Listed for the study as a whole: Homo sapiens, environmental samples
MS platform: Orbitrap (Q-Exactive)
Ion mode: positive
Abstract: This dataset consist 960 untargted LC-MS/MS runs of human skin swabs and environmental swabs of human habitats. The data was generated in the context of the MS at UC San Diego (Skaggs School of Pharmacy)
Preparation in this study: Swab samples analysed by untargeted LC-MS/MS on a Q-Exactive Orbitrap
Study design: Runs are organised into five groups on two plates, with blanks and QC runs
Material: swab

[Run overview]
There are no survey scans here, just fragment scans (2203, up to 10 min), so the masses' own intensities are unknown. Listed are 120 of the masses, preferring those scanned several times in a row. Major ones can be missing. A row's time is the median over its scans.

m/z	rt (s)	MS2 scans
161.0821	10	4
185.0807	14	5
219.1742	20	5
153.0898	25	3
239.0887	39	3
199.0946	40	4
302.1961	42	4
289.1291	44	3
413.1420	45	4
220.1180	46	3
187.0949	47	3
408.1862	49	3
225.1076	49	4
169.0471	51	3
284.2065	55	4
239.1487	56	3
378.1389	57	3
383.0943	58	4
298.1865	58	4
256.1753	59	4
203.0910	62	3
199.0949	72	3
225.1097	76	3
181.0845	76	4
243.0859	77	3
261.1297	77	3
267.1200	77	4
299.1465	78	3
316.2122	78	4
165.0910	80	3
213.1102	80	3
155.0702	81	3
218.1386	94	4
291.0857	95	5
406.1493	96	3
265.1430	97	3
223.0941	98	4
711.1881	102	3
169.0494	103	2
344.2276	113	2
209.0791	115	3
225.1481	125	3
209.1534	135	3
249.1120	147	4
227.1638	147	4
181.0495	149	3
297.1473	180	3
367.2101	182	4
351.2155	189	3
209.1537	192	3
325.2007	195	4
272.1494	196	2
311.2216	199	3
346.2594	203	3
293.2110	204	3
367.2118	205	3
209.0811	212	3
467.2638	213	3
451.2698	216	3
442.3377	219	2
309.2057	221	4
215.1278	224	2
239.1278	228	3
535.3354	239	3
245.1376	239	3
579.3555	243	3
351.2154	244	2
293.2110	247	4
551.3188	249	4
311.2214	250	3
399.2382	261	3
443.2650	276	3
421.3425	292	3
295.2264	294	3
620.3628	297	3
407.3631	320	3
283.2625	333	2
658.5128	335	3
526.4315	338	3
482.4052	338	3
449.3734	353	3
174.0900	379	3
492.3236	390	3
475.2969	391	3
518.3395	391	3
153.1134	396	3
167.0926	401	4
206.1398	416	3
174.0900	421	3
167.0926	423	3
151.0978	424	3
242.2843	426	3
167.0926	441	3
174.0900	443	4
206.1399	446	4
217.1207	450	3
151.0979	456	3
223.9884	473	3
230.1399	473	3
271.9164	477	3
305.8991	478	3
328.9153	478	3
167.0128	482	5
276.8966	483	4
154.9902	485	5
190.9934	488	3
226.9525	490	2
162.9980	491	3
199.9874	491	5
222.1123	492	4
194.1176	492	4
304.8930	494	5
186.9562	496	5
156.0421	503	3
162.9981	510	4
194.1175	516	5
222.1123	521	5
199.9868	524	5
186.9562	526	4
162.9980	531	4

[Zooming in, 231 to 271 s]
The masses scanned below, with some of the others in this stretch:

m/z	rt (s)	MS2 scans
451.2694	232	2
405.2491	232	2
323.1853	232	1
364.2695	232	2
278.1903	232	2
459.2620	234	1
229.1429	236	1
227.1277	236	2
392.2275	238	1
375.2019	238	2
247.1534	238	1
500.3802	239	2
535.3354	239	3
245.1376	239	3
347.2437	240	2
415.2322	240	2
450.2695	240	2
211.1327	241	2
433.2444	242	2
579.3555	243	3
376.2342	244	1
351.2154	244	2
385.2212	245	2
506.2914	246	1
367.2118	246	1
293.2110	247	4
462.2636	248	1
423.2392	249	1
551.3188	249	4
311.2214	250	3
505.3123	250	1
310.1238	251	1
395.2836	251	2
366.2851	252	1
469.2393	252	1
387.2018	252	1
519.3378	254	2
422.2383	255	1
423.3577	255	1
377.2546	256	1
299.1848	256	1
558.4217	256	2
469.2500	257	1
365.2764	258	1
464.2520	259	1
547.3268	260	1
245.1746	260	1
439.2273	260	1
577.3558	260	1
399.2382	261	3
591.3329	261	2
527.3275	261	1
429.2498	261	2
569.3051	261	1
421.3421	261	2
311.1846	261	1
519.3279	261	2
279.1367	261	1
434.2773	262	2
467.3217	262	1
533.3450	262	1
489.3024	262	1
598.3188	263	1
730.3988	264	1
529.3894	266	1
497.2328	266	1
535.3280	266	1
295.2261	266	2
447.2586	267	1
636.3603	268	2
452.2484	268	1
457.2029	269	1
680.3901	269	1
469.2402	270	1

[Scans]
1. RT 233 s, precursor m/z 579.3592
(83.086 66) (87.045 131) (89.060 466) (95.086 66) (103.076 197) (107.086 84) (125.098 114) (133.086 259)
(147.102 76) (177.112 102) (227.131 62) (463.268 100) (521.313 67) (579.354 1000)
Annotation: Low-mass fragments fit 147.102 C7H15O3+, 107.086 C8H11+, 103.076 C5H11O2+, 95.086 C7H11+, 89.060 C4H9O2+, 87.045 C4H7O2+, 83.086 C6H11+. Formula candidates: C26H51N4O10+, score 0.10. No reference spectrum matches.

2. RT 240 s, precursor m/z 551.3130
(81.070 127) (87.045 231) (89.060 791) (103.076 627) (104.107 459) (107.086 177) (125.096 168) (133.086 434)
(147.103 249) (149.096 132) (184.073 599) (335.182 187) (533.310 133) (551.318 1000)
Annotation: Low-mass fragments fit 149.096 C10H13O+, 107.086 C8H11+, 104.107 C5H14NO+, 103.076 C5H11O2+, 89.060 C4H9O2+, 87.045 C4H7O2+, 81.070 C6H9+. No confident formula. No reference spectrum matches.

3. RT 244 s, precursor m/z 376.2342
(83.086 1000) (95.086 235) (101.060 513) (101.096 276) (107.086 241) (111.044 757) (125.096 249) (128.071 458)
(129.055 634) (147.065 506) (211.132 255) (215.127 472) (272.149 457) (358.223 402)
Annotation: Tentative composition C18H34NO7+. Confidence 0.65.
Peak assignments:
- 83.086: C6H11+
- 95.086: C7H11+
- 101.060: C5H9O2+
- 101.096: C6H13O+
- 107.086: C8H11+
- 111.044: C6H7O2+
- 128.071: C6H10NO2+
- 129.055: C6H9O3+
- 147.065: C6H11O4+
- 211.132: C12H19O3+ (C6H15NO4 lost)
- 215.127: C11H19O4+ (C7H15NO3 lost)
- 272.149: C13H22NO5+ (C5H12O2 lost)
- 358.223: C18H32NO6+ (H2O lost)

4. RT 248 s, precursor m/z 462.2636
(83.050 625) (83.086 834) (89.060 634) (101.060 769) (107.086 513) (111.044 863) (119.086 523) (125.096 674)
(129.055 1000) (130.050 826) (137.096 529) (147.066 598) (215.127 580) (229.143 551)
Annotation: Low-mass fragments fit 147.066 C7H7N4+, 137.096 C9H13O+, 130.050 C5H8NO3+, 129.055 C6H9O3+, 119.086 C9H11+, 111.044 C6H7O2+, 107.086 C8H11+, 101.060 C5H9O2+, 89.060 C4H9O2+, 83.086 C6H11+, 83.050 C5H7O+. No confident formula. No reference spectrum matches.

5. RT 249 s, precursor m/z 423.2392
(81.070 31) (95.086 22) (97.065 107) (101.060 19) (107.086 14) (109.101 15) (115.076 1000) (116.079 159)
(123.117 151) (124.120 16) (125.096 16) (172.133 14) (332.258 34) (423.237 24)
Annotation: Low-mass fragments fit 123.117 C9H15+, 115.076 C6H11O2+, 97.065 C6H9O+. Formula candidates: C24H31N4O3+, score 0.18. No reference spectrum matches.

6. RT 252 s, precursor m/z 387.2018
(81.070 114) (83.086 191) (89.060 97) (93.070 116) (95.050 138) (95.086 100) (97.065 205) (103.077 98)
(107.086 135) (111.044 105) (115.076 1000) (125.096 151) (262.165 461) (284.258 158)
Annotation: Low-mass fragments fit 115.076 C6H11O2+, 111.044 C6H7O2+, 107.086 C8H11+, 97.065 C6H9O+, 95.086 C7H11+, 95.050 C6H7O+, 93.070 C7H9+, 89.060 C4H9O2+, 83.086 C6H11+, 81.070 C6H9+. No confident formula. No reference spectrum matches.

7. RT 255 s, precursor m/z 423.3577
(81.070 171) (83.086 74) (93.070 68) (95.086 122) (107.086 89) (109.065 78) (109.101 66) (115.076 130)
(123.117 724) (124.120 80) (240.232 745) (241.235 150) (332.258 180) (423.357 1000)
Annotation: Tentative composition C25H47N2O3+. Confidence 0.70.
Peak assignments:
- 81.070: C6H9+
- 83.086: C6H11+
- 93.070: C7H9+
- 95.086: C7H11+
- 107.086: C8H11+
- 109.065: C7H9O+
- 109.101: C8H13+
- 115.076: C6H11O2+
- 123.117: C9H15+
- 240.232: C15H30NO+ (C10H17NO2 lost)
- 423.357: C25H47N2O3+ (precursor)

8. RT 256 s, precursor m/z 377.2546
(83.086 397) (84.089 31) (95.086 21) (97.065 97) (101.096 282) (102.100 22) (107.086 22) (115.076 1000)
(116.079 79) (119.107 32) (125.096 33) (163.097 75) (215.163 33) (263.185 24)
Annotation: Low-mass fragments fit 163.097 C7H15O4+, 115.076 C6H11O2+, 101.096 C6H13O+, 97.065 C6H9O+, 83.086 C6H11+. Formula candidates: C20H33N4O3+, score 0.40. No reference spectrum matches.

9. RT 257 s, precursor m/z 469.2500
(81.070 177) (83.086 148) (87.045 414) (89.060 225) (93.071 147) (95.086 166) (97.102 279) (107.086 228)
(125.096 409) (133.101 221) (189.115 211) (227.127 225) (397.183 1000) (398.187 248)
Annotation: Low-mass fragments fit 107.086 C8H11+, 97.102 C7H13+, 95.086 C7H11+, 89.060 C4H9O2+, 87.045 C4H7O2+, 83.086 C6H11+, 81.070 C6H9+. Formula candidates: C18H37N4O10+, score 0.18. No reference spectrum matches.

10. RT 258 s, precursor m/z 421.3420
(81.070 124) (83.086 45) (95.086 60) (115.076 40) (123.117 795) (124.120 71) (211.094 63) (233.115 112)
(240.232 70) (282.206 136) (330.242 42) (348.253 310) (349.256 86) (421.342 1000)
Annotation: Formula candidates: C25H45N2O3+, score 0.52. Top candidate: [M+H]+ of C25H44N2O3. Under C25H45N2O3+: assigned product ions: 348.253 C21H34NO3+, 282.206 C16H28NO3+, 240.232 C15H30NO+, 123.117 C9H15+, 115.076 C6H11O2+, 95.086 C7H11+, 83.086 C6H11+, 81.070 C6H9+. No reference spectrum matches.

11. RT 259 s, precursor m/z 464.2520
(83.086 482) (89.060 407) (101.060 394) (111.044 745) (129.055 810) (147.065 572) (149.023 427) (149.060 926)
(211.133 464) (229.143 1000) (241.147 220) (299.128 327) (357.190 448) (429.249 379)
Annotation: Low-mass fragments fit 129.055 C6H9O3+, 111.044 C6H7O2+, 101.060 C5H9O2+, 89.060 C4H9O2+, 83.086 C6H11+. Formula candidates: C23H40NNaO5P+, score 0.09. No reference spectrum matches.

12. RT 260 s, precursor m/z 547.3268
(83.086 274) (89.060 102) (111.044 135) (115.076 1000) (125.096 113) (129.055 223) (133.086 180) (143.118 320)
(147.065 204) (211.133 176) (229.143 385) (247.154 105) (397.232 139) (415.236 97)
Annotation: Low-mass fragments fit 143.118 C7H15N2O+, 129.055 C6H9O3+, 115.076 C6H11O2+, 111.044 C6H7O2+, 89.060 C4H9O2+, 83.086 C6H11+. No confident formula. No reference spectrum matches.

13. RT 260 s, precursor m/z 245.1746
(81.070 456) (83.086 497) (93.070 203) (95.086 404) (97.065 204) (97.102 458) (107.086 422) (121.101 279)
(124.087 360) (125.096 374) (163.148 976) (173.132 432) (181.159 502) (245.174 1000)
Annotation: C13H24O4, [M+H]+: Brassylic acid or an isomer (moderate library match). O=C(O)CCCCCCCCCCCC(=O)O In shorthand, FA 13:1;O2. Branching and double-bond position are not determined by this spectrum.
Peak assignments:
- 81.070: C6H9+ (C7H16O4 lost)
- 83.086: C6H11+ (C7H14O4 lost)
- 93.070: C7H9+
- 95.086: C7H11+ (C6H14O4 lost)
- 97.065: C6H9O+ (C7H16O3 lost)
- 97.102: C7H13+ (C6H12O4 lost)
- 107.086: C8H11+
- 121.101: C9H13+
- 163.148: C12H19+
- 173.132: C13H17+
- 181.159: C12H21O+ (CH2O2 + H2O lost)
- 245.174: C13H25O4+ (precursor)

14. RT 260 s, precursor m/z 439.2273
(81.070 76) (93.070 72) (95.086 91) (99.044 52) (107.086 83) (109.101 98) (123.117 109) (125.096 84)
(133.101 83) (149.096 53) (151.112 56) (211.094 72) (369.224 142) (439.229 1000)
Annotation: Low-mass fragments fit 151.112 C10H15O+, 149.096 C10H13O+, 123.117 C9H15+, 109.101 C8H13+, 107.086 C8H11+, 99.044 C5H7O2+, 95.086 C7H11+, 93.070 C7H9+, 81.070 C6H9+. No confident formula. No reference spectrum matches.

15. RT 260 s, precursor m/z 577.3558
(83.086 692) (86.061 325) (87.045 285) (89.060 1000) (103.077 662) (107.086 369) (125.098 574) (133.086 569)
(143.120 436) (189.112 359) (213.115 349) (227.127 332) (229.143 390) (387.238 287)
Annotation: Low-mass fragments fit 107.086 C8H11+, 89.060 C4H9O2+, 87.045 C4H7O2+, 86.061 C4H8NO+, 83.086 C6H11+. No confident formula. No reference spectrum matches.

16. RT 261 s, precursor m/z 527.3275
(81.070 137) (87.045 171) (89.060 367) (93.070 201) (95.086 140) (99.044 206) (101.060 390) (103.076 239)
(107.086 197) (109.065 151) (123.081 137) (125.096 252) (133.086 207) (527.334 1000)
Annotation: Low-mass fragments fit 123.081 C8H11O+, 109.065 C7H9O+, 107.086 C8H11+, 103.076 C5H11O2+, 101.060 C5H9O2+, 99.044 C5H7O2+, 95.086 C7H11+, 93.070 C7H9+, 89.060 C4H9O2+, 87.045 C4H7O2+, 81.070 C6H9+. No confident formula. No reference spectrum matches.

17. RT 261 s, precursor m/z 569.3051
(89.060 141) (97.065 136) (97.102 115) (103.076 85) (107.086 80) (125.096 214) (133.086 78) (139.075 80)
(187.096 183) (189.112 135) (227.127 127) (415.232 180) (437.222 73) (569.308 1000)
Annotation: Low-mass fragments fit 107.086 C8H11+, 103.076 C5H11O2+, 97.102 C7H13+, 97.065 C6H9O+, 89.060 C4H9O2+. Formula candidates: C28H45N2O10+, score 0.09. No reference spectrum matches.

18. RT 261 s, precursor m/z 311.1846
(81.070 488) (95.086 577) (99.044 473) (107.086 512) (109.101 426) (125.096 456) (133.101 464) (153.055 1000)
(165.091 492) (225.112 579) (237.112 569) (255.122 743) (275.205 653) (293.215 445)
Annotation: Neutral losses: C4H8 to 255.122. Low-mass fragments fit 153.055 C8H9O3+, 109.101 C8H13+, 107.086 C8H11+, 99.044 C5H7O2+, 95.086 C7H11+, 81.070 C6H9+. No confident formula. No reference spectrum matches.

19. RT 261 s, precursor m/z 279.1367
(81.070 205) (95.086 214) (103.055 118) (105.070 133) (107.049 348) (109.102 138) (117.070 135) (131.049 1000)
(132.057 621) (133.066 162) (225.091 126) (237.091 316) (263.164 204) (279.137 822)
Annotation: Tentative composition C19H19O2+. Confidence 0.68.
Peak assignments:
- 81.070: C6H9+ (C13H10O2 lost)
- 95.086: C7H11+ (C12H8O2 lost)
- 103.055: C8H7+ (C11H12O2 lost)
- 105.070: C8H9+ (C11H10O2 lost)
- 107.049: C7H7O+ (C12H12O lost)
- 109.102: C8H13+ (C11H6O2 lost)
- 117.070: C9H9+ (C10H10O2 lost)
- 131.049: C9H7O+ (C10H12O lost)
- 132.057: C9H8O+•
- 133.066: C9H9O+ (C10H10O lost)
- 225.091: C15H13O2+ (C4H6 lost)
- 237.091: C16H13O2+ (C3H6 lost)
- 279.137: C19H19O2+ (precursor)

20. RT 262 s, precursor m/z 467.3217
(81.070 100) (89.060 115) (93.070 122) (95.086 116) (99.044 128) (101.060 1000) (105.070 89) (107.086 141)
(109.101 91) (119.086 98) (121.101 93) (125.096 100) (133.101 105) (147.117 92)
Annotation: Tentative composition C23H47O9+. This ion alone may not settle the call. Confidence 0.60.
Peak assignments:
- 81.070: C6H9+
- 89.060: C4H9O2+
- 93.070: C7H9+
- 95.086: C7H11+
- 99.044: C5H7O2+
- 101.060: C5H9O2+
- 105.070: C8H9+
- 107.086: C8H11+
- 109.101: C8H13+
- 119.086: C9H11+
- 121.101: C9H13+
- 147.117: C11H15+

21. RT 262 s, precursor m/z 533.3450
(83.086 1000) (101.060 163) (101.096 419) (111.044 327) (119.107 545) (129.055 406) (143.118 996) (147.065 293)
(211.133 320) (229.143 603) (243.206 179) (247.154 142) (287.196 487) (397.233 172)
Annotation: Low-mass fragments fit 143.118 C7H15N2O+, 129.055 C6H9O3+, 119.107 C6H15O2+, 111.044 C6H7O2+, 101.096 C6H13O+, 101.060 C5H9O2+, 83.086 C6H11+. Formula candidates: C26H49N2O9+, score 0.12. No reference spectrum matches.

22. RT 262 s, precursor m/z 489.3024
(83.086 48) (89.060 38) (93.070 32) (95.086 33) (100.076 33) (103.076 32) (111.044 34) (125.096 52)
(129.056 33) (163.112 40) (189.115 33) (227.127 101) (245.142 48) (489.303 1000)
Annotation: Tentative composition C23H46NaO9+. This ion alone may not settle the call. Confidence 0.58.
Peak assignments:
- 83.086: C6H11+
- 89.060: C4H9O2+
- 93.070: C7H9+
- 95.086: C7H11+
- 103.076: C5H11O2+
- 111.044: C6H7O2+
- 163.112: C11H15O+
- 227.127: C12H19O4+
- 489.303: C23H46NaO9+ (precursor)

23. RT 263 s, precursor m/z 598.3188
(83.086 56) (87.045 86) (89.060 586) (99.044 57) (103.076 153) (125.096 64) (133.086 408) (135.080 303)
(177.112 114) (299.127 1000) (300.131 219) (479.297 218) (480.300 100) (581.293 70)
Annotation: Low-mass fragments fit 135.080 C9H11O+, 103.076 C5H11O2+, 99.044 C5H7O2+, 89.060 C4H9O2+, 87.045 C4H7O2+, 83.086 C6H11+. Formula candidates: C26H52N3O8S2+, score 0.09. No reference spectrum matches.

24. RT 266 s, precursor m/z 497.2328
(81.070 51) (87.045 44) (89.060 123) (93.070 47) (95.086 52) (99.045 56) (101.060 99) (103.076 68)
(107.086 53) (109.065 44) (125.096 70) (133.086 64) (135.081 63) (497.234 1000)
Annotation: Low-mass fragments fit 135.081 C9H11O+, 109.065 C7H9O+, 107.086 C8H11+, 103.076 C5H11O2+, 101.060 C5H9O2+, 95.086 C7H11+, 93.070 C7H9+, 89.060 C4H9O2+, 87.045 C4H7O2+, 81.070 C6H9+. No confident formula. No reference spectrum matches.

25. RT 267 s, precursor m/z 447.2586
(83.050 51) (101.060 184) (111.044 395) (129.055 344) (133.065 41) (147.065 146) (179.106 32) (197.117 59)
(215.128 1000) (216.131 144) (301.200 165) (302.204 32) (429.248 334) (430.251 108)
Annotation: Likely formula C22H38O9 ([M+H]+, ion C22H39O9+). Confidence 0.95.
Peak assignments:
- 83.050: C5H7O+
- 101.060: C5H9O2+
- 111.044: C6H7O2+
- 129.055: C6H9O3+
- 133.065: C9H9O+
- 147.065: C6H11O4+
- 197.117: C11H17O3+
- 215.128: C11H19O4+
- 301.200: C16H29O5+ (C6H10O4 lost)
- 429.248: C22H37O8+ (H2O lost)

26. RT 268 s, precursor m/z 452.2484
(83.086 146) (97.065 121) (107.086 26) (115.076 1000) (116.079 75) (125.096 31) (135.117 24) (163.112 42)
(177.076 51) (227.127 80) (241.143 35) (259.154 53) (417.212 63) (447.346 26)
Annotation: Likely formula C20H34O10 ([M+NH4]+, ion C20H38NO10+). Confidence 0.96.
Peak assignments:
- 83.086: C6H11+
- 97.065: C6H9O+
- 115.076: C6H11O2+
- 163.112: C11H15O+
- 177.076: C7H13O5+
- 227.127: C12H19O4+
- 259.154: C13H23O5+ (C7H15NO5 lost)
- 417.212: C20H33O9+ (H2O + NH3 lost)

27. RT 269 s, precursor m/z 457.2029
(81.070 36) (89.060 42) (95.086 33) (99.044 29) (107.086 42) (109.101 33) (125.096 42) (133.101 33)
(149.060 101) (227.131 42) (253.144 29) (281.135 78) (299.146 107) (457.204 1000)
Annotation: Appears at about the same time as scan 26, and together they fit one molecule, C20H34O10, as [M+NH4]+ there and [M+Na]+ here. That would make the ion C20H34NaO10+.
Peak assignments:
- 81.070: C6H9+
- 89.060: C4H9O2+
- 95.086: C7H11+
- 99.044: C5H7O2+
- 107.086: C8H11+
- 109.101: C8H13+
- 149.060: C9H9O2+
- 253.144: C14H21O4+
- 281.135: C13H22NaO5+ (C7H12O5 lost)
- 299.146: C13H24NaO6+ (C7H10O4 lost)
- 457.204: C20H34NaO10+ (precursor)

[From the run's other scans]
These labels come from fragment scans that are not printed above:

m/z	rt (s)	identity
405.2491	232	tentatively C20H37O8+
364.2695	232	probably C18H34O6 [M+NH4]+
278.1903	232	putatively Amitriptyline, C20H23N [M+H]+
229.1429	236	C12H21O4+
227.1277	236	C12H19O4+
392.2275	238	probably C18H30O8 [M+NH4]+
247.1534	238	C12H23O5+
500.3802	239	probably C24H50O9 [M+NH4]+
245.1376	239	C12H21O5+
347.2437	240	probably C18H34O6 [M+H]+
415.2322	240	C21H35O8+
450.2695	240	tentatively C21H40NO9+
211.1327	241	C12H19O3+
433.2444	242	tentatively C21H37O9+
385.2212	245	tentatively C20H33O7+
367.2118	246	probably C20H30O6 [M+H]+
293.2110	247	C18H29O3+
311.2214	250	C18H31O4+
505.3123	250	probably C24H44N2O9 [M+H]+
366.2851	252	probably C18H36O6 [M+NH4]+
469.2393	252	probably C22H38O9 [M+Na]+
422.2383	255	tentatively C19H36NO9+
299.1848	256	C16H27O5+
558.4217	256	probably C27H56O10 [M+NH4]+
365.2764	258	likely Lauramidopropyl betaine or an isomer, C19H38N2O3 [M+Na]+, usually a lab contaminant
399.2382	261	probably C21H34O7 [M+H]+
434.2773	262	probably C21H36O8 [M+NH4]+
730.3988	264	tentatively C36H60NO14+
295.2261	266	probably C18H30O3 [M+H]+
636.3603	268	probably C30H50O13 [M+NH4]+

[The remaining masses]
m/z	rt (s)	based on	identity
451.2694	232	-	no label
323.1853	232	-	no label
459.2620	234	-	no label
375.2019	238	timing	probably [M+H]+ of the molecule that gives 392.2275 (C18H30O8)
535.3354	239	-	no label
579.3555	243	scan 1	no label
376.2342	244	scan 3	tentatively C18H34NO7+
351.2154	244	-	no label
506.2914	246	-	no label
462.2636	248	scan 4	no label
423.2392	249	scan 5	no label
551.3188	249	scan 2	no label
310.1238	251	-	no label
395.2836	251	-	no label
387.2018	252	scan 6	no label
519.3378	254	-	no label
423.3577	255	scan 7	tentatively C25H47N2O3+
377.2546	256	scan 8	no label
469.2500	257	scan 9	no label
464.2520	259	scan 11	no label
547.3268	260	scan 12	no label
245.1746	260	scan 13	tentatively Brassylic acid or an isomer, C13H24O4 [M+H]+, usually a lab contaminant
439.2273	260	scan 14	no label
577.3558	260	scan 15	no label
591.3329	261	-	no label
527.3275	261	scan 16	no label
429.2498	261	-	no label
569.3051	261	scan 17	no label
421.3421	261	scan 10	no label
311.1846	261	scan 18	no label
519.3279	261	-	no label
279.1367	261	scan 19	tentatively C19H19O2+
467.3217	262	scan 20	tentatively C23H47O9+
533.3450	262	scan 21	no label
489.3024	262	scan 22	tentatively C23H46NaO9+
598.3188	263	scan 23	no label
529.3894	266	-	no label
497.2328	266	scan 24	no label
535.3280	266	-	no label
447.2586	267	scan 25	probably C22H38O9 [M+H]+
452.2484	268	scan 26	probably C20H34O10 [M+NH4]+
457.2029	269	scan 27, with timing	probably [M+Na]+ of the molecule that gives 452.2484 (C20H34O10)
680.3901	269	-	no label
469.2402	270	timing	probably [M+Na]+ of the molecule that gives 447.2586 (C22H38O9)

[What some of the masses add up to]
- At 238 s, 2 masses probably come from one molecule, C18H30O8: 392.2275 [M+NH4]+ and 375.2019 [M+H]+.
- At 267 s, 2 masses probably come from one molecule, C22H38O9: 447.2586 [M+H]+ and 469.2402 [M+Na]+.
- At 268 s, 2 masses probably come from one molecule, C20H34O10: 452.2484 [M+NH4]+ and 457.2029 [M+Na]+.